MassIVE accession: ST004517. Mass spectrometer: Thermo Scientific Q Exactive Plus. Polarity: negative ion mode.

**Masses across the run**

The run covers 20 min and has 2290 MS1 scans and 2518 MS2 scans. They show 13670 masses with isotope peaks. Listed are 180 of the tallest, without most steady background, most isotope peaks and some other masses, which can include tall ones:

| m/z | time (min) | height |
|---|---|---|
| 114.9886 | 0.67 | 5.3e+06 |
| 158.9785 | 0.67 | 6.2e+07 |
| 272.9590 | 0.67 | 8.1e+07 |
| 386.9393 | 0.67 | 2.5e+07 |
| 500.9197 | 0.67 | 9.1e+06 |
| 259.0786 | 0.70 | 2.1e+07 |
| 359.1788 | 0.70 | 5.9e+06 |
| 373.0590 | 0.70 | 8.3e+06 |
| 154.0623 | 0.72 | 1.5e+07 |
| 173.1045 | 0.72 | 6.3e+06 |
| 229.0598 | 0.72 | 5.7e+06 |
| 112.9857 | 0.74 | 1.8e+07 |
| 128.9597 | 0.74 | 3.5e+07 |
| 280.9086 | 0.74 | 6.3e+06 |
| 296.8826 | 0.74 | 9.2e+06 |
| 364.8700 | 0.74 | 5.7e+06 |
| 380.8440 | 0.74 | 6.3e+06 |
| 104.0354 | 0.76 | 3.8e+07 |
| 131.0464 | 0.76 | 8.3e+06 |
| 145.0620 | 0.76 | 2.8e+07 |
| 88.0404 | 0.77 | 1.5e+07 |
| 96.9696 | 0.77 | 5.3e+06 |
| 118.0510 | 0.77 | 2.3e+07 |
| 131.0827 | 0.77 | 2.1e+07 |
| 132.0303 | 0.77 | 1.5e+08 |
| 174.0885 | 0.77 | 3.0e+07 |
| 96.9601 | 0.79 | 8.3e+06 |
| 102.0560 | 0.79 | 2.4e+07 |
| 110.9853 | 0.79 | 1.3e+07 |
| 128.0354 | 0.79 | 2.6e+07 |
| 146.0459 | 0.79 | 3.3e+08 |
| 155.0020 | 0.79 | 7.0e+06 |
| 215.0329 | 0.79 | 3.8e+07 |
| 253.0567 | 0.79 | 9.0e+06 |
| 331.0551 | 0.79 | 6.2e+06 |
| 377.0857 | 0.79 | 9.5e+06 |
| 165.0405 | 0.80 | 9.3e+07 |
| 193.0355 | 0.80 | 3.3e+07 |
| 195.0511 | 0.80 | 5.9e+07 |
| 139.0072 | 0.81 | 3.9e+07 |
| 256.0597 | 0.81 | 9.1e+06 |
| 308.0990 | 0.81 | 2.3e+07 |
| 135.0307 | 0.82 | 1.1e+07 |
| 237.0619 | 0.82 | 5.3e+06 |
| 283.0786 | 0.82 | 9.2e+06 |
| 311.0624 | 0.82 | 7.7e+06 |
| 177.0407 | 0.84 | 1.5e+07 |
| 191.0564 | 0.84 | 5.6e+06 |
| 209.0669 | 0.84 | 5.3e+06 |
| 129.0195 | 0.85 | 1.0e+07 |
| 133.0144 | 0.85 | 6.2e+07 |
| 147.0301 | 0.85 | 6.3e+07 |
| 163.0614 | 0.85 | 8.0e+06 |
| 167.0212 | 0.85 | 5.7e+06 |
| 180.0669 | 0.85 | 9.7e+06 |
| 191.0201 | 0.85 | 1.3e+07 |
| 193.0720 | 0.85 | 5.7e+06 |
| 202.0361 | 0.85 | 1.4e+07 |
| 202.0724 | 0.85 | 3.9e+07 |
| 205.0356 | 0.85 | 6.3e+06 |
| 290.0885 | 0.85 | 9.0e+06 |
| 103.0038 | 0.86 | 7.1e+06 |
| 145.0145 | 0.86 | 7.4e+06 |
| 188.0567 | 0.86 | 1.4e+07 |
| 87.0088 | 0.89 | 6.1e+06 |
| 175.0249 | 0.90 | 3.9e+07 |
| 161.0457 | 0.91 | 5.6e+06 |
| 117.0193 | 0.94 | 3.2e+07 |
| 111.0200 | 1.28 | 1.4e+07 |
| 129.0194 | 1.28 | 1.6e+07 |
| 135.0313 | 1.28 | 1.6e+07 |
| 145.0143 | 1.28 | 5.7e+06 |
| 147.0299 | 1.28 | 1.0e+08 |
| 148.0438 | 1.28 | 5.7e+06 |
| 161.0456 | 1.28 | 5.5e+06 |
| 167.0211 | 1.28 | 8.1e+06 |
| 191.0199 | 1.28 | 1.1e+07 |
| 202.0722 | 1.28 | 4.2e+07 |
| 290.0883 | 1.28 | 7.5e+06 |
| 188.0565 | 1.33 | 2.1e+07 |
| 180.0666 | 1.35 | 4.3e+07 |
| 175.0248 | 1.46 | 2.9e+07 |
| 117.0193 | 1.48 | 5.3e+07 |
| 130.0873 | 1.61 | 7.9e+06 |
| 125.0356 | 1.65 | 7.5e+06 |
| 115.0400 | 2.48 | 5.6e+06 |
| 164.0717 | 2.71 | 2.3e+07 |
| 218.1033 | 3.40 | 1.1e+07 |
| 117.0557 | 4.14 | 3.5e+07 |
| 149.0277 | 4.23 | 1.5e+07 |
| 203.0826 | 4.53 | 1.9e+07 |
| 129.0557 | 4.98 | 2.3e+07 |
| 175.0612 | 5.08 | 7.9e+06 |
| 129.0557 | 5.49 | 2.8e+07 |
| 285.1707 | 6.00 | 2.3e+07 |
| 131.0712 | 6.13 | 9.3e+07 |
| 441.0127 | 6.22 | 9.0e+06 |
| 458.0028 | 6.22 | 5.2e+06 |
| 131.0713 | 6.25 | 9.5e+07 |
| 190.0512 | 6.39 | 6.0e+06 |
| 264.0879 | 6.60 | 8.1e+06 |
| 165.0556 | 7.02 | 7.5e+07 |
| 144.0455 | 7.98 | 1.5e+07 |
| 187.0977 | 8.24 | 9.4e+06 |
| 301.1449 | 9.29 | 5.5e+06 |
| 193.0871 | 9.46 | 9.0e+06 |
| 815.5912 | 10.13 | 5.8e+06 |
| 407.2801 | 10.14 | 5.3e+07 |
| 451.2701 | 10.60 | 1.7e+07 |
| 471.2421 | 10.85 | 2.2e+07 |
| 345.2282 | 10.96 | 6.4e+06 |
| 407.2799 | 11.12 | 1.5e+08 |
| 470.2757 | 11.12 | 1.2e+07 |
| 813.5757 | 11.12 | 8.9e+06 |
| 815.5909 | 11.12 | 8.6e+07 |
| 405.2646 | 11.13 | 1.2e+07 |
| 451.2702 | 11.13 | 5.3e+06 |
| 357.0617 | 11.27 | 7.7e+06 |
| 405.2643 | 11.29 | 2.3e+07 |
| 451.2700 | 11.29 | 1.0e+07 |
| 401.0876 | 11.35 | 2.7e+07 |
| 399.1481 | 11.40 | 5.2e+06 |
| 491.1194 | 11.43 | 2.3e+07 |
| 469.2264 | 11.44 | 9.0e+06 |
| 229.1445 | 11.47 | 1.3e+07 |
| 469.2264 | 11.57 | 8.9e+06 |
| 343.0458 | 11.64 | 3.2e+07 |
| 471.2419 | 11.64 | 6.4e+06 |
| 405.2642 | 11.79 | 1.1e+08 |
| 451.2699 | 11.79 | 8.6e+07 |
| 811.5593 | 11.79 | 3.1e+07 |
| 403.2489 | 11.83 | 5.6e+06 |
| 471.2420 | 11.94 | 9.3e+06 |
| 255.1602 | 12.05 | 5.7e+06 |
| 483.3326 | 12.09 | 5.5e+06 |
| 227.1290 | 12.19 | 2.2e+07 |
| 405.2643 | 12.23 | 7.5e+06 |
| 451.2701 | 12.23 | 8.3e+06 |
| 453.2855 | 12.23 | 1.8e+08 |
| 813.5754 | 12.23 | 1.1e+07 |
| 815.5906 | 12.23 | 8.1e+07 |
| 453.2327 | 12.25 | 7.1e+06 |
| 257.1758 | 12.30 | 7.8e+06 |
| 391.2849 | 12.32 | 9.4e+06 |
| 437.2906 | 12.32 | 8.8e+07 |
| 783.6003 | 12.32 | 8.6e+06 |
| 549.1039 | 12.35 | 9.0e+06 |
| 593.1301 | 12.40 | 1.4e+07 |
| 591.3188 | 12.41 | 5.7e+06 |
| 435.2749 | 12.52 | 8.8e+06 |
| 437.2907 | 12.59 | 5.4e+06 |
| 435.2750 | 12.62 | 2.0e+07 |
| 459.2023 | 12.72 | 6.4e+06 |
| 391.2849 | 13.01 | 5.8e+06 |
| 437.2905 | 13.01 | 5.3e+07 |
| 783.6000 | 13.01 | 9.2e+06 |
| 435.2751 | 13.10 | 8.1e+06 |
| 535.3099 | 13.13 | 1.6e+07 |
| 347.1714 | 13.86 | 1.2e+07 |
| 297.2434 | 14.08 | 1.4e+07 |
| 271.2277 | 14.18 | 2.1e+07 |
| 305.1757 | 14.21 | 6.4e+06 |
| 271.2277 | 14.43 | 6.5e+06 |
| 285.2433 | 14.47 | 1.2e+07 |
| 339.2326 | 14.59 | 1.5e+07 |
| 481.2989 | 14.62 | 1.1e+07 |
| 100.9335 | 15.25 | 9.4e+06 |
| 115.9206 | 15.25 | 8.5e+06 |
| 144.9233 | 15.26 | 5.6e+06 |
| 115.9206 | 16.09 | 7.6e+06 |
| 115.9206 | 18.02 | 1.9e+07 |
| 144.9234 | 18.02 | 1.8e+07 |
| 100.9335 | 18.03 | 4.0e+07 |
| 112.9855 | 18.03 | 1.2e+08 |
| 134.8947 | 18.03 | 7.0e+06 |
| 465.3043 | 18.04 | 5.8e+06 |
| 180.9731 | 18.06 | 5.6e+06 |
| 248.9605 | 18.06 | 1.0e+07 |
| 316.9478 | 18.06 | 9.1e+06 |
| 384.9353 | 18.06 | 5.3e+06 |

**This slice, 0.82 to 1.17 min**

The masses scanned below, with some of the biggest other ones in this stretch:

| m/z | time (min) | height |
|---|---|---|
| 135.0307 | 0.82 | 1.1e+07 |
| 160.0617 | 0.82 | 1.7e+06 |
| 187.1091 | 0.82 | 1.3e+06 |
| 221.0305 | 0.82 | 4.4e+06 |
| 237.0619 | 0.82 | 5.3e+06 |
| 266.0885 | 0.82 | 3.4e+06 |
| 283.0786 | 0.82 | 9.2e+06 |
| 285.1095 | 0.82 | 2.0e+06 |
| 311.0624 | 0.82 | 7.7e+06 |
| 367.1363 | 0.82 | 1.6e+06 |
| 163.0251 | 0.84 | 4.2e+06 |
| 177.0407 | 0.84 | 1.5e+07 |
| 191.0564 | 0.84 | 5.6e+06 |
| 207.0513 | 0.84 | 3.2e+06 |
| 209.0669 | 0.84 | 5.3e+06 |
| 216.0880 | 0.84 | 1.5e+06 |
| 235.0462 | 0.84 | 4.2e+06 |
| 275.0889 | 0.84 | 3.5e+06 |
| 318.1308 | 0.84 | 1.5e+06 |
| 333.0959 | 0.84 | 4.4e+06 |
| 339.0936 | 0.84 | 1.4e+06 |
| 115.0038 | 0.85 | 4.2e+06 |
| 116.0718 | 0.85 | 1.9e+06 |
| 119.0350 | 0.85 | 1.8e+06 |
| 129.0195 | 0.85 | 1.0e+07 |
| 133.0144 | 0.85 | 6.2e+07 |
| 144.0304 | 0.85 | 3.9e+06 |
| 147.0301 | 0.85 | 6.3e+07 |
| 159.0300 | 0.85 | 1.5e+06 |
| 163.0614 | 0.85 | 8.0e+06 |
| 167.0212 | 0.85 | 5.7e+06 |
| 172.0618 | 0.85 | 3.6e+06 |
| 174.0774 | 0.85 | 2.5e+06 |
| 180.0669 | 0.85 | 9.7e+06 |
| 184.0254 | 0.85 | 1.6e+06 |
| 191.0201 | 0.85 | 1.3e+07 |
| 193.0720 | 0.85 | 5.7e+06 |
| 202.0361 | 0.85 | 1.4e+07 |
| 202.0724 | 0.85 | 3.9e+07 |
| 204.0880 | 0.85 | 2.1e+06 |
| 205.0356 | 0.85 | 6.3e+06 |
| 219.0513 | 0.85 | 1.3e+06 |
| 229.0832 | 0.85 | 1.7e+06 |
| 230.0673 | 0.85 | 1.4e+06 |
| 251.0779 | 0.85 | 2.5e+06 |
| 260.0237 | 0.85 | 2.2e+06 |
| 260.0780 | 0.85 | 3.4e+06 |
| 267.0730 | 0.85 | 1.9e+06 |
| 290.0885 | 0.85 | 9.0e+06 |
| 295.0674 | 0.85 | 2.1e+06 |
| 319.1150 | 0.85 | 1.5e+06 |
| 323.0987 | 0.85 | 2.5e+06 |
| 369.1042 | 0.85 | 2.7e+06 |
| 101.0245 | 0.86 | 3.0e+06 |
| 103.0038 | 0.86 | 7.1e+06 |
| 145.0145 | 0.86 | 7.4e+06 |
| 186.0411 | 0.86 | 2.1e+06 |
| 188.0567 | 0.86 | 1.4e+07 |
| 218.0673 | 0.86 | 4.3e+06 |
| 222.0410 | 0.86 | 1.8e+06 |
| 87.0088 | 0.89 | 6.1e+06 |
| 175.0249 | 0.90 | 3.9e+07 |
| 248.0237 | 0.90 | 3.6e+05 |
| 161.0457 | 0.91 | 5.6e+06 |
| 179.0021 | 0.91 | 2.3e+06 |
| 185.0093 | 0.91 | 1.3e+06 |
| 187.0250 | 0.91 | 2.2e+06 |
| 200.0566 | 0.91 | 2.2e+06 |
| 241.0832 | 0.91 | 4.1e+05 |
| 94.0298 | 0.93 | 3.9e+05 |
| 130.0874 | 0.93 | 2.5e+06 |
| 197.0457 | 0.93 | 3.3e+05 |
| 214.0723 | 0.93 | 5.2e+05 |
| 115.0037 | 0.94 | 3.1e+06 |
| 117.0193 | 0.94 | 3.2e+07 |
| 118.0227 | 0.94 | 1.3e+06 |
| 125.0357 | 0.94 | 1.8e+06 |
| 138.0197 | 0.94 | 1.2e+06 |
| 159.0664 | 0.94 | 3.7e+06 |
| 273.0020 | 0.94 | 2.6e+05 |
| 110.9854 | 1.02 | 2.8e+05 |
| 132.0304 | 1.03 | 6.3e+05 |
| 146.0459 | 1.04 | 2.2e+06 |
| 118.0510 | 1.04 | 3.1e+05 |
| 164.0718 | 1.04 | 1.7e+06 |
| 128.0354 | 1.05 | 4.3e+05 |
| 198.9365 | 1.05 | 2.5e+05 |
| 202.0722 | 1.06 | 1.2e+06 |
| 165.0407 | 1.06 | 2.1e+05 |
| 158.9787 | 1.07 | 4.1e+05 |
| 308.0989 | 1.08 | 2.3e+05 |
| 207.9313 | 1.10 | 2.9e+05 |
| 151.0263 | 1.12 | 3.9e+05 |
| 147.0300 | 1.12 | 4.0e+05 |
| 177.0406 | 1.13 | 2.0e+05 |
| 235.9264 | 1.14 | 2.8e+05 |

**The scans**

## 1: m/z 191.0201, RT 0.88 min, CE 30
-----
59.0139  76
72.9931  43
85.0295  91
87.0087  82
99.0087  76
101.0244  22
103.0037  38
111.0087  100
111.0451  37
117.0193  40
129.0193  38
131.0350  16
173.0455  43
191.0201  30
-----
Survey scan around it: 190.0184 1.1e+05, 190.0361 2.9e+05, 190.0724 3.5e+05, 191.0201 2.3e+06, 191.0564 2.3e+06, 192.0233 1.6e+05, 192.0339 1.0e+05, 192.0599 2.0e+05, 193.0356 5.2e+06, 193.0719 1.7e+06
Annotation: Composition C6H7O7-; not identified further.

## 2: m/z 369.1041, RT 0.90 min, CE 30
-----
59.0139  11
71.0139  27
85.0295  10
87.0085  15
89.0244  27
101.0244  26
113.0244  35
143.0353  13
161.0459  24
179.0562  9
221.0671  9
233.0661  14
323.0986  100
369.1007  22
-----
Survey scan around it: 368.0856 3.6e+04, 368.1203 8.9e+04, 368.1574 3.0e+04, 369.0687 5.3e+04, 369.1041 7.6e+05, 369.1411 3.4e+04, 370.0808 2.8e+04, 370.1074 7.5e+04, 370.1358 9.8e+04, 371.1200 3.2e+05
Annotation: Fragment formulas: 323.0986 C12H19O10-, 113.0244 C5H5O3-, 89.0244 C3H5O3-, 71.0139 C3H3O2-. Composition C13H21O12-; not identified further.

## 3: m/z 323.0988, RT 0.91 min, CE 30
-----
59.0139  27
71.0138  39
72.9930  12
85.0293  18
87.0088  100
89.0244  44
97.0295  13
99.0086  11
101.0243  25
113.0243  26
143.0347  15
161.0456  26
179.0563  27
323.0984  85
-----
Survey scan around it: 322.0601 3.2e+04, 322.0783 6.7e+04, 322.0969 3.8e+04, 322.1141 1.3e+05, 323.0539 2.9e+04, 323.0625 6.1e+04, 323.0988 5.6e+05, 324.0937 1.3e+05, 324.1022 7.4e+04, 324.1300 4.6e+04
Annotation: Appears at about the same time as scan 2, which has this ion among its fragments, so it may be a piece broken off in the ion source. From this scan alone: Composition C12H19O10-; not identified further.

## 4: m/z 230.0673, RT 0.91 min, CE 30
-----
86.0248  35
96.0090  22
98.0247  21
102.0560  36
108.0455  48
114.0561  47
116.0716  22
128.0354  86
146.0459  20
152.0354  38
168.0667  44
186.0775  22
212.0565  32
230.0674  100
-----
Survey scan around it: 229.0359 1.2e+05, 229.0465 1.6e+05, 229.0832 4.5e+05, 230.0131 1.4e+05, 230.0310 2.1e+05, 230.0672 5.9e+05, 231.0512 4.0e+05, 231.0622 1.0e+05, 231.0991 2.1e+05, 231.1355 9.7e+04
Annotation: Composition C9H12NO6-; not identified further. Likely class: Carboxylic acids and derivatives.

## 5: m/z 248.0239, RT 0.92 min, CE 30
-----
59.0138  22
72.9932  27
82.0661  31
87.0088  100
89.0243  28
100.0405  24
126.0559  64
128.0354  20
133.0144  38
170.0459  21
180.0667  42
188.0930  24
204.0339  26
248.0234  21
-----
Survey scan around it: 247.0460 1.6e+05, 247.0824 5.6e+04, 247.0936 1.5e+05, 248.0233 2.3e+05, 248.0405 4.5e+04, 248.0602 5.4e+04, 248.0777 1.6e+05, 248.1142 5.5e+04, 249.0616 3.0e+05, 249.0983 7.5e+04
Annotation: Tentative composition C8H10NO6S-. This scan alone may not settle the call. The spectrum may be mixed.

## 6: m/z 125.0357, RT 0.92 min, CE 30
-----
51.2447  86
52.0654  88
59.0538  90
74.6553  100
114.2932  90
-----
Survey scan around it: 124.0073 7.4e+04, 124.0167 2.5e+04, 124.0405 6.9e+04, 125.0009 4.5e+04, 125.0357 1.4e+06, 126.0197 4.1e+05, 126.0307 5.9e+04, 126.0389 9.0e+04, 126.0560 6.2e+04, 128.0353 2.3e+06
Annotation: Composition C5H5N2O2-; not identified further. This scan alone may not settle the call. Much of the strong signal is not assigned to this ion.

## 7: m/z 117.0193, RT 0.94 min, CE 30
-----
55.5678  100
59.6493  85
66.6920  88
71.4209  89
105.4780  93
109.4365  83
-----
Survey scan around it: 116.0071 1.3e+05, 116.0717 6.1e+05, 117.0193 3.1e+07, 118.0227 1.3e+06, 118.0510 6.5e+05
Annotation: Composition C4H5O4-; not identified further. This scan alone may not settle the call. Much of the strong signal is not assigned to this ion.

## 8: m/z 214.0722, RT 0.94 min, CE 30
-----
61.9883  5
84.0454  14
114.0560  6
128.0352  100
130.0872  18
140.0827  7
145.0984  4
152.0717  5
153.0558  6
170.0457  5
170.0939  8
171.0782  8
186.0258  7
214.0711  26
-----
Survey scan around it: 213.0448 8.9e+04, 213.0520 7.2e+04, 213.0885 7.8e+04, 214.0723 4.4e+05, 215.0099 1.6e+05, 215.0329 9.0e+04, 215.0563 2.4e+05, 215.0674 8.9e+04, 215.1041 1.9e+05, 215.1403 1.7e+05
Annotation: C9H12NO5-; most likely C9H13NO5 as [M-H]-. No structure assigned.

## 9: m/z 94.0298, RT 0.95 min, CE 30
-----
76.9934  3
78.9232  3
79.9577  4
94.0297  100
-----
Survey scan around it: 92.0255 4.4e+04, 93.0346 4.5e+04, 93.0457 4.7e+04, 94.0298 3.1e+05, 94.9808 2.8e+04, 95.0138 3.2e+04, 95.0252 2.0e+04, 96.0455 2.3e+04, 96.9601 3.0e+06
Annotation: Tentative composition C5H4NO-.

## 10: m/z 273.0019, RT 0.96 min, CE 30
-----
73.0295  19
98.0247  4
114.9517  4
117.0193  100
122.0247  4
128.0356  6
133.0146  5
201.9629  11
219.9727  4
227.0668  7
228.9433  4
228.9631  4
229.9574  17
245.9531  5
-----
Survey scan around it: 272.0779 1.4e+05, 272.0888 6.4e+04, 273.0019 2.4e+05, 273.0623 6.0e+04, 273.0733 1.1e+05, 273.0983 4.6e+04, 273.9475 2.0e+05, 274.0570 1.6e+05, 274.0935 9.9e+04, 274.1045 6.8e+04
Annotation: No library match. Ranked ion formulas (unconfirmed): C6H10O10P- 0.55. The first would be C6H11O10P as [M-H]-. The spectrum may be mixed.

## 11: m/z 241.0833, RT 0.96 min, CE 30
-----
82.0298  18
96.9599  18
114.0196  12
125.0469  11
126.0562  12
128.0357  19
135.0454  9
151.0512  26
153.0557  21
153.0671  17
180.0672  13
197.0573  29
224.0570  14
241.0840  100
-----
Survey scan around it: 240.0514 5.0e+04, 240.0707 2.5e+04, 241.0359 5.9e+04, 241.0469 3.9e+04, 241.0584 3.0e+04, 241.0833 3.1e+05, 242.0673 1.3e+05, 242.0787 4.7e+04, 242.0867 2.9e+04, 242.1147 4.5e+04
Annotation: Fragment formulas: 197.0573 C8H9N2O4-, 153.0671 C7H9N2O2-, 153.0557 C8H9O3-, 151.0512 C7H7N2O2-, 128.0357 C5H6NO3-, 82.0298 C4H4NO-. C10H13N2O5-; most likely C10H14N2O5 as [M-H]-. No structure assigned. Likely class: Carboxylic acids and derivatives.

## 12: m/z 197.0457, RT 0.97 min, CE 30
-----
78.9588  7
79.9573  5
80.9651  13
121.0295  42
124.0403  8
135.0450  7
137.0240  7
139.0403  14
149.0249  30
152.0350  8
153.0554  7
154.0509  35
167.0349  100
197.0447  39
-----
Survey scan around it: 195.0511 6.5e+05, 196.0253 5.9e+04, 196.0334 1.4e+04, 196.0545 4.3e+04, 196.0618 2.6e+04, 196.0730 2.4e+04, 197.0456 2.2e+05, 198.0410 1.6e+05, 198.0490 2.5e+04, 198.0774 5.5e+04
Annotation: Fragment formulas: 167.0349 C8H7O4-, 149.0249 C8H5O3-, 121.0295 C7H5O2-. Composition C9H9O5-; not identified further.

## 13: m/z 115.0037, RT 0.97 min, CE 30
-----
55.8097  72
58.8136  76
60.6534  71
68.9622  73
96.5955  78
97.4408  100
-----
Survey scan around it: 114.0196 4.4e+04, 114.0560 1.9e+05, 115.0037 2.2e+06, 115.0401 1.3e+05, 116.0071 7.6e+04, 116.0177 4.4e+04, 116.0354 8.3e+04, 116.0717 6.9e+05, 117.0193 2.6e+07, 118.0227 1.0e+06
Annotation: Composition C4H3O4-; not identified further. This scan alone may not settle the call. Much of the strong signal is not assigned to this ion.

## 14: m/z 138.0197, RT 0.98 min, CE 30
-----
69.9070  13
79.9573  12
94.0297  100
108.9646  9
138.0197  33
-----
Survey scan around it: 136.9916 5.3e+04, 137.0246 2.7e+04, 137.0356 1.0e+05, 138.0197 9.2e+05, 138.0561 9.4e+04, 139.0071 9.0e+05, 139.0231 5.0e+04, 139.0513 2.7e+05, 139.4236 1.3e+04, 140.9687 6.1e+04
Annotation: C6H4NO3-; most likely C6H5NO3 as [M-H]-. No structure assigned.
Ranked candidates for C6H5NO3 [M-H]-: 3-hydroxypicolinic acid, O=C(O)c1ncccc1O 0.09; 2-oxo-1H-pyridine-3-carboxylic acid, O=C(O)c1ccc[nH]c1=O 0.05; not listed 0.86

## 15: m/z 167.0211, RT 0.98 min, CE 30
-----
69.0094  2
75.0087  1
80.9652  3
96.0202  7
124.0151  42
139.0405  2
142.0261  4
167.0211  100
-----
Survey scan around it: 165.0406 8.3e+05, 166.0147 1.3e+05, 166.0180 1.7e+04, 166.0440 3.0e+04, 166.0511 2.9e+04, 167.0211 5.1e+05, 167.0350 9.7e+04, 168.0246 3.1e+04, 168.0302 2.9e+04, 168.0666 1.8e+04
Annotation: Fragment formulas: 124.0151 C4H2N3O2-, 96.0202 C3H2N3O-. [M-H]- of C5H4N4O3: Uric acid, O=c1[nH]c(=O)c2[nH]c(O)nc2[nH]1. Likely class: Imidazopyrimidines.
Ranked candidates for C5H4N4O3 [M-H]-: Uric acid, O=c1[nH]c(=O)c2[nH]c(O)nc2[nH]1 0.95; not listed 0.05

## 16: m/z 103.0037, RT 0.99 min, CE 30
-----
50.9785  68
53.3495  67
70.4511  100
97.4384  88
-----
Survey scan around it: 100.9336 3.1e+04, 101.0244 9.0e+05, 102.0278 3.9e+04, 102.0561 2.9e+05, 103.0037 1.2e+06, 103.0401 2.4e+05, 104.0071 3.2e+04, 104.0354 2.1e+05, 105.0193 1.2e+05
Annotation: Tentative composition C3H3O4-. May be an in-source fragment. Much of the strong signal is not assigned to this ion.

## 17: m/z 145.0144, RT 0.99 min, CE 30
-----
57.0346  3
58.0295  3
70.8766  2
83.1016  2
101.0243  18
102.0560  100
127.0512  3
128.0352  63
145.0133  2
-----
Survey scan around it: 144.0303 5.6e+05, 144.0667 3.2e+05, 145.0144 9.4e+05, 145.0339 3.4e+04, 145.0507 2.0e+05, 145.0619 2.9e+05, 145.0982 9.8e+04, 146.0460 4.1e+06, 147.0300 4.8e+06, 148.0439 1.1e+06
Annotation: Composition C5H5O5-; not identified further. This ion alone may not settle the call. Much of the strong signal is not assigned to this ion.

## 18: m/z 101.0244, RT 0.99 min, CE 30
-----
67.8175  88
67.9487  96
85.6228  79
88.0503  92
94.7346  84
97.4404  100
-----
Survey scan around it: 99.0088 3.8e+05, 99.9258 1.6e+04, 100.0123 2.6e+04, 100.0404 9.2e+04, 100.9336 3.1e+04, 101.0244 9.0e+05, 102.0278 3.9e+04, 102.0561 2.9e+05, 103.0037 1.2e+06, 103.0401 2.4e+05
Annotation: Elutes with scan 2, which has this ion among its fragments, so it may be a piece formed before the scan. From this scan alone: Composition C4H5O3-; not identified further. This scan alone may not settle the call. Much of the strong signal is not assigned to this ion.

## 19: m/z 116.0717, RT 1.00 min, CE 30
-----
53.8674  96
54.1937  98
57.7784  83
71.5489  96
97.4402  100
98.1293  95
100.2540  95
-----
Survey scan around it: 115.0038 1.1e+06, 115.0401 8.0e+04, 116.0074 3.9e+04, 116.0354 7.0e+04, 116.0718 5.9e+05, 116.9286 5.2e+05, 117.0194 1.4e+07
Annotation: Composition C5H10NO2-; not identified further. This scan alone may not settle the call. Much of the strong signal is not assigned to this ion.

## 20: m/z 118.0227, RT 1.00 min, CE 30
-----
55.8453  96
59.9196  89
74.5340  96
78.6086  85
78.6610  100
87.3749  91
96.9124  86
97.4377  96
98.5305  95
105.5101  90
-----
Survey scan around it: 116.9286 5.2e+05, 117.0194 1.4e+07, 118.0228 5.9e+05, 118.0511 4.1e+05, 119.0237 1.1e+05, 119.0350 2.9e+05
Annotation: Tentative composition C4H5O4-. The selected precursor is its M+1 isotope peak.

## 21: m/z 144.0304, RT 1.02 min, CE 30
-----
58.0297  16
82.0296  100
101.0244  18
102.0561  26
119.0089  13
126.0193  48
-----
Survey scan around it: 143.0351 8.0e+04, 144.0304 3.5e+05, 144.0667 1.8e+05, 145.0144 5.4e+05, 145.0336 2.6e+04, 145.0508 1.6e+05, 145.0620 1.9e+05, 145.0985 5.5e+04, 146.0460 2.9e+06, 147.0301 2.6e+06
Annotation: Composition C5H6NO4-; not identified further.

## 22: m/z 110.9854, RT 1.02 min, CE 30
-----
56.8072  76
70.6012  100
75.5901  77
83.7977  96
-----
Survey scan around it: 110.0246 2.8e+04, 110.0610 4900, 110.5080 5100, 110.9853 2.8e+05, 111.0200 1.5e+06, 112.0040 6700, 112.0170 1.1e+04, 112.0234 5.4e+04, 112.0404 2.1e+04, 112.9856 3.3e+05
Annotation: Tentative composition CH4O4P-. This scan alone may not settle the call. Much of the strong signal is not assigned to this ion. The spectrum may be mixed.

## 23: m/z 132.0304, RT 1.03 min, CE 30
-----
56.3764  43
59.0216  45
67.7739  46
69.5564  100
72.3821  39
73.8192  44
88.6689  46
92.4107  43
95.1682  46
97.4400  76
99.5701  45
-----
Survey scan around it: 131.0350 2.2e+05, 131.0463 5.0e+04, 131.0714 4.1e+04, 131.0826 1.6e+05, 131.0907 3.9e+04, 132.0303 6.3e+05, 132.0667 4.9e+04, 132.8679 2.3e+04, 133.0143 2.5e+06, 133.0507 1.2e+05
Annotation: Composition C4H6NO4-; not identified further. This scan alone may not settle the call. Much of the strong signal is not assigned to this ion.

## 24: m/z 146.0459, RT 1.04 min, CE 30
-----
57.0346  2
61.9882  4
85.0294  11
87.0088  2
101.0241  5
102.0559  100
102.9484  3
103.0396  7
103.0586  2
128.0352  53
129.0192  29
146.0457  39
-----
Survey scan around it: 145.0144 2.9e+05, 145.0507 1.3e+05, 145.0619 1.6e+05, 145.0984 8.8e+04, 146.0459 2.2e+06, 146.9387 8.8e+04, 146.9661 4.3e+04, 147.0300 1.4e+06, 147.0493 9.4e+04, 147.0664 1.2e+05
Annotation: Assigned ions: 128.0352 C5H6NO3-, 102.0559 C4H8NO2-. Composition C5H8NO4-; not identified further. Likely class: Carboxylic acids and derivatives.

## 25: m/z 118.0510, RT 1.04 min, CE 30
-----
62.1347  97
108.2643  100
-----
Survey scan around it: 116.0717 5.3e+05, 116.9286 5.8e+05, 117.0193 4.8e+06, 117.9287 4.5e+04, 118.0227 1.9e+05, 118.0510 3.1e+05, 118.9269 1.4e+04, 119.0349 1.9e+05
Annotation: Tentative composition C4H8NO3-. This scan alone may not settle the call. Much of the strong signal is not assigned to this ion.

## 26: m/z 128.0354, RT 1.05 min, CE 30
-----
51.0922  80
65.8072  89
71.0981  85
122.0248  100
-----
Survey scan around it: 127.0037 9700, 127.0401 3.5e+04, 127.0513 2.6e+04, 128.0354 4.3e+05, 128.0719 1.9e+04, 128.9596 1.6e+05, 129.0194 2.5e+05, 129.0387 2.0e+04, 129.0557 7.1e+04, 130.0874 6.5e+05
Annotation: Composition C5H6NO3-; not identified further. This scan alone may not settle the call. Much of the strong signal is not assigned to this ion.

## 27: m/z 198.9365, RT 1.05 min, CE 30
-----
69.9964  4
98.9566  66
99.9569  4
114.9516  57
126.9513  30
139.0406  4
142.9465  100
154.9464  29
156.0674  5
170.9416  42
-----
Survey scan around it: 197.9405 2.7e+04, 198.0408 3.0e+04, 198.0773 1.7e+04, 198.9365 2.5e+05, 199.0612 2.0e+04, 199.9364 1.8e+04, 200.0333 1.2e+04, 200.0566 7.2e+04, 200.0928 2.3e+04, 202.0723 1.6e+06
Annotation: Reads as inorganic or metal-containing ion.

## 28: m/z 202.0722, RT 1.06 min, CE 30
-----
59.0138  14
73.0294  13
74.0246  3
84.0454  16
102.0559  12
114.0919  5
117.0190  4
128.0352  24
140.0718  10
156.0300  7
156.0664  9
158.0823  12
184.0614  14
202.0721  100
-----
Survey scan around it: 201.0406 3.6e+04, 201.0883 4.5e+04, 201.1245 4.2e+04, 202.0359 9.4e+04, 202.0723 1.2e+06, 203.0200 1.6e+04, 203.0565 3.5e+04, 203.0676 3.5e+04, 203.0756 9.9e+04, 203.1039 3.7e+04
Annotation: Composition C8H12NO5-; not identified further. Likely class: Carboxylic acids and derivatives.

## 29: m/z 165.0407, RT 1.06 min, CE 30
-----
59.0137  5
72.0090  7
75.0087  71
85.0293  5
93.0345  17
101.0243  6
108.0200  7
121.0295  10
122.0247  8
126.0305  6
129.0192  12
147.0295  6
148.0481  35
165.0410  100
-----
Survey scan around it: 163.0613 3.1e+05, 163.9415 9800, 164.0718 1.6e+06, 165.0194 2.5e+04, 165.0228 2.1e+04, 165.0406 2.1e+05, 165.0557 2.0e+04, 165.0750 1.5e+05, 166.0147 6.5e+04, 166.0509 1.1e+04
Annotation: Fragment formulas: 147.0295 C5H7O5-, 129.0192 C5H5O4-, 101.0243 C4H5O3-, 85.0293 C4H5O2-, 75.0087 C2H3O3-, 59.0137 C2H3O2-. Composition C5H9O6-; not identified further. Likely class: Organooxygen compounds.

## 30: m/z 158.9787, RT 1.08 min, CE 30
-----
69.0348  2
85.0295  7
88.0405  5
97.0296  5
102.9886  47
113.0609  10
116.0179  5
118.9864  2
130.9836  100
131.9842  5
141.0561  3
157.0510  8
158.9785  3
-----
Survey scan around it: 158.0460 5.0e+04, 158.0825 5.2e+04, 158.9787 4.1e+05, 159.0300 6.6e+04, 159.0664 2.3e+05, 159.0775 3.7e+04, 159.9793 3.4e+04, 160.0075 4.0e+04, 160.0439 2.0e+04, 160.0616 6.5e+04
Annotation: Reads as magnesium adduct ion (MgC3H3O6-).

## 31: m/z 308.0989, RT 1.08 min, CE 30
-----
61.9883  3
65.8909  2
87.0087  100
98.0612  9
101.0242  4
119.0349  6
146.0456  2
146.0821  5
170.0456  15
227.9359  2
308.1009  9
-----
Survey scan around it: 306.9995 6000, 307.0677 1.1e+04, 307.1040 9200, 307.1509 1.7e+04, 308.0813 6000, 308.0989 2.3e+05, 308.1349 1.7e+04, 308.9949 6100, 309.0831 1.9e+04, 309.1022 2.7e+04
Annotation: Neutral formula C11H19NO9 ([M-H]-); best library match N-acetylneuraminate, SMILES CC(=O)NC1C(O)CC(O)(C(=O)O)OC1C(O)C(O)CO. Alternative with the same formula: Aceneuramic acid (CC(=O)NC(C(O)CC(=O)C(=O)O)C(O)C(O)C(O)CO). Class: Organooxygen compounds.

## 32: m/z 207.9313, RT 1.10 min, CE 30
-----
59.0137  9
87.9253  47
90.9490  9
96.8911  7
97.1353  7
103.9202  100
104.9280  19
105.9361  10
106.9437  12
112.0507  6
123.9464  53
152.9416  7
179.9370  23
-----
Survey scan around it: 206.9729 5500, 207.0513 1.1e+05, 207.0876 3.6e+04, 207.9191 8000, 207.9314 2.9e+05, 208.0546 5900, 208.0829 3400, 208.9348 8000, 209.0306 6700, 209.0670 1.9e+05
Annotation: Reads as inorganic or metal-containing ion.

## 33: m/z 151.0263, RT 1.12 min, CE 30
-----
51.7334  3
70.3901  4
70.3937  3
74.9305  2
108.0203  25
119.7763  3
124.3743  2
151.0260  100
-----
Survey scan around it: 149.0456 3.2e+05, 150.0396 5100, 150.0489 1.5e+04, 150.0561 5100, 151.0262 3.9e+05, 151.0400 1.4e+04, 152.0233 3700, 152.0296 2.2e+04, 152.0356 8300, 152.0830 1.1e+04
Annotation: Composition C5H3N4O2-; not identified further. This scan alone may not settle the call.

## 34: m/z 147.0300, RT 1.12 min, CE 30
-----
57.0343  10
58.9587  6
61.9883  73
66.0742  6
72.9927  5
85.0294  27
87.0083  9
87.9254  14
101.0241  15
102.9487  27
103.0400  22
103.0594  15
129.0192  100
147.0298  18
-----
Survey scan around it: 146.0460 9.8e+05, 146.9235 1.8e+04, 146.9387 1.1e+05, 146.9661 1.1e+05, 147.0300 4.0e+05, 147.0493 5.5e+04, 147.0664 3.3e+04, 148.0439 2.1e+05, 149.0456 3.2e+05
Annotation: Composition C5H7O5-; not identified further. Likely class: Hydroxy acids and derivatives.

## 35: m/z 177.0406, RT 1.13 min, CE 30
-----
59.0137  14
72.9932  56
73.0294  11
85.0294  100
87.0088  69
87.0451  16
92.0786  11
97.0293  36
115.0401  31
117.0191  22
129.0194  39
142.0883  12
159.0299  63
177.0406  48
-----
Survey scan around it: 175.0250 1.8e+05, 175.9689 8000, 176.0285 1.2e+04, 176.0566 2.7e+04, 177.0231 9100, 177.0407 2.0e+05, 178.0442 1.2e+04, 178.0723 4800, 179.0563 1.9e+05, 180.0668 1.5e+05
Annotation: Composition C6H9O6-; not identified further.

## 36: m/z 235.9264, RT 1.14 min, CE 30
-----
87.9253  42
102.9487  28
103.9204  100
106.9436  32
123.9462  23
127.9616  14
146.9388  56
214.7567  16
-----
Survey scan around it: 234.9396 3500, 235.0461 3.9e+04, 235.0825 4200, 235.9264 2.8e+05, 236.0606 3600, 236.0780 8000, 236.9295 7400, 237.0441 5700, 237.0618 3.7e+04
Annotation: Reads as inorganic or metal-containing ion.

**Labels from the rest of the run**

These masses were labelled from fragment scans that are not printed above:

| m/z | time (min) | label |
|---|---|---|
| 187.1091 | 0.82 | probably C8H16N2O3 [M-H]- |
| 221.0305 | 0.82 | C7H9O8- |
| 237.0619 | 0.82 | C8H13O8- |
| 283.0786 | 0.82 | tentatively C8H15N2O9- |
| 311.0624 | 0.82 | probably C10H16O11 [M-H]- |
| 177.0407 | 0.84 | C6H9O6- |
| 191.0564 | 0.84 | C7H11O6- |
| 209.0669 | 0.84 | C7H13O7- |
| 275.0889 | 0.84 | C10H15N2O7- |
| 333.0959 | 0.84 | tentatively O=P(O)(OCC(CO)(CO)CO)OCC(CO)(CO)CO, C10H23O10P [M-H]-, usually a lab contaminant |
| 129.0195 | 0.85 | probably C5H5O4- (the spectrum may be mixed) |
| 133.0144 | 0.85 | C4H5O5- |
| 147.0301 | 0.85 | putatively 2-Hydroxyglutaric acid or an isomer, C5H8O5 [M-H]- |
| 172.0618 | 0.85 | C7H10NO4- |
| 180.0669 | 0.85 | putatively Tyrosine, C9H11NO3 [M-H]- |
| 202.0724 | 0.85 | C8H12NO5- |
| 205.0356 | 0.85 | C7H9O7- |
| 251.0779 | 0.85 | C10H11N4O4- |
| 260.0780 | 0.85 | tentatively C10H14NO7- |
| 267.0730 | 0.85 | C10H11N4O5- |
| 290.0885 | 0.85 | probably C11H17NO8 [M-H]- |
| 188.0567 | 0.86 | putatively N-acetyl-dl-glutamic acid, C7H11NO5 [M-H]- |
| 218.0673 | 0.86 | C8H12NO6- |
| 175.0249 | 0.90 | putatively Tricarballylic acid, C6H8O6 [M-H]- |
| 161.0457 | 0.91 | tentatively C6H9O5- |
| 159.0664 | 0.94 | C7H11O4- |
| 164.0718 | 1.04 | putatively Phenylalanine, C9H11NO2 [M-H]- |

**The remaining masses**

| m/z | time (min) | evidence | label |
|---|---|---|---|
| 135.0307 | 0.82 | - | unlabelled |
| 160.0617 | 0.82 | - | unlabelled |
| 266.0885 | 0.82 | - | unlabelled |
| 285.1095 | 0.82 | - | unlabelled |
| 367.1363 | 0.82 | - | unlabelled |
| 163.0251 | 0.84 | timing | probably [M+HCOO]- of the molecule that gives 177.0407 (C4H6O4) |
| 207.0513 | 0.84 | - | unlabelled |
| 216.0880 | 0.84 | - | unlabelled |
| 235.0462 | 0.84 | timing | probably [2M-H]- of the molecule that gives 177.0407 (C4H6O4) |
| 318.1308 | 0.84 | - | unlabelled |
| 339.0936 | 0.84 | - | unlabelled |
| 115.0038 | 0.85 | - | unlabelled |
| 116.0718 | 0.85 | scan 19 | probably C5H10NO2- (the spectrum may be mixed) |
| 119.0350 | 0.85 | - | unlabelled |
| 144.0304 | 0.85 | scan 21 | C5H6NO4- |
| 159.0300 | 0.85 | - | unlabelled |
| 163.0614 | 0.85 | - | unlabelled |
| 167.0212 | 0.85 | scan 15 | Uric acid, C5H4N4O3 [M-H]- |
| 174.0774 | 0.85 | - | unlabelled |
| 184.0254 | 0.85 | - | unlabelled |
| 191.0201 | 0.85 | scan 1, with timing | probably [M+HCOO]- of the molecule that gives 205.0356 (C5H6O5) |
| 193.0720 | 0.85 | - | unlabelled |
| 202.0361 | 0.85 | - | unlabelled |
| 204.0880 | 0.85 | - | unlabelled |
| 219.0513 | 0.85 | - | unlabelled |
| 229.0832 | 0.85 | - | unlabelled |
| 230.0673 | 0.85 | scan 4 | C9H12NO6- |
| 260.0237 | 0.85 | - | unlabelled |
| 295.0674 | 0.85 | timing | probably [2M-H]- of the molecule that gives 147.0301 (putatively 2-Hydroxyglutaric acid or an isomer) |
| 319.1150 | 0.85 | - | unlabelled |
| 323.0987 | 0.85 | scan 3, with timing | C12H19O10-, probably an in-source fragment of the molecule that gives 369.1042 (C13H21O12-) |
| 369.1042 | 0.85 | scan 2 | C13H21O12- |
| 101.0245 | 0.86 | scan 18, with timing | C4H5O3-, probably an in-source fragment of the molecule that gives 369.1042 (C13H21O12-) |
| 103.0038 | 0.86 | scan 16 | tentatively C3H3O4- (the spectrum may be mixed) |
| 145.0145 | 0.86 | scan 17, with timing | probably [M-H]- of the molecule that gives 205.0356 (C5H6O5) |
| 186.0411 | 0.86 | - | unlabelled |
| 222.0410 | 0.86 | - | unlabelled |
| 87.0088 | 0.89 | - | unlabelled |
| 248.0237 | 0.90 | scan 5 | tentatively C8H10NO6S- (the spectrum may be mixed) |
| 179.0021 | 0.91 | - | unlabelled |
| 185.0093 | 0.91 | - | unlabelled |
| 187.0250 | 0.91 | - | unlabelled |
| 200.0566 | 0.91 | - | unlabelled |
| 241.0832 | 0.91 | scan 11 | probably C10H14N2O5 [M-H]- |
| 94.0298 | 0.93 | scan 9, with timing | C5H4NO-, probably an in-source fragment of the molecule that gives 138.0197 (C6H5NO3) |
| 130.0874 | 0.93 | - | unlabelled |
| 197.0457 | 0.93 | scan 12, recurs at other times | C9H9O5- (perhaps background, or a peak's tail) |
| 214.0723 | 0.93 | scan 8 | probably C9H13NO5 [M-H]- |
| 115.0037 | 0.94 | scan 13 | probably C4H3O4- (the spectrum may be mixed) |
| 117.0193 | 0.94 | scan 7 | probably C4H5O4- (the spectrum may be mixed) |
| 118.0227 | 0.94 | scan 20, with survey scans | probably an isotope peak of 117.0193 |
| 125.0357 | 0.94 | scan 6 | probably C5H5N2O2- (the spectrum may be mixed) |
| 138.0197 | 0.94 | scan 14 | probably C6H5NO3 [M-H]- |
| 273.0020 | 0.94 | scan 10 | unlabelled |
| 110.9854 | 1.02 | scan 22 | tentatively CH4O4P- (the spectrum may be mixed) |
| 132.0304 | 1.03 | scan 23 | probably C4H6NO4- (the spectrum may be mixed) |
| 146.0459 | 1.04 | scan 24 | C5H8NO4- |
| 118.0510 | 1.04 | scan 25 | tentatively C4H8NO3- (the spectrum may be mixed) |
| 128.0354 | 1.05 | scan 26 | probably C5H6NO3- (the spectrum may be mixed) |
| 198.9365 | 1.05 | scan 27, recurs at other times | probably an inorganic or metal-containing ion (perhaps background, or a peak's tail) |
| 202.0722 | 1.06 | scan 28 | C8H12NO5- |
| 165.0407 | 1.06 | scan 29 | C5H9O6- |
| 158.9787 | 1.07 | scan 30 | probably a magnesium adduct ion |
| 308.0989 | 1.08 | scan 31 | putatively N-acetylneuraminate or an isomer, C11H19NO9 [M-H]- |
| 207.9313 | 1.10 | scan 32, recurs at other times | probably an inorganic or metal-containing ion (perhaps background, or a peak's tail) |
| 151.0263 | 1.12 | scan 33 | probably C5H3N4O2- |
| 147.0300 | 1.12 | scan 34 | C5H7O5- |
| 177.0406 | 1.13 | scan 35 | C6H9O6- |
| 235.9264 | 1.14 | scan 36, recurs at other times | probably an inorganic or metal-containing ion (perhaps background, or a peak's tail) |

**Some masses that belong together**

- At 0.84 min, 3 masses probably come from one molecule, C4H6O4: 177.0407 [M+CH3COO]-, 163.0251 [M+HCOO]- and 235.0462 [2M-H]-.
- At 0.85 min, 2 masses probably come from one molecule, putatively 2-Hydroxyglutaric acid or an isomer (C5H8O5): 147.0301 [M-H]- and 295.0674 [2M-H]-.
- At 0.85 min, 3 masses probably come from one molecule, C5H6O5: 205.0356 [M+CH3COO]-, 145.0145 [M-H]- and 191.0201 [M+HCOO]-.
- At 0.94 min, 2 masses probably come from one molecule, C6H5NO3: 138.0197 [M-H]- and 94.0298 fragment.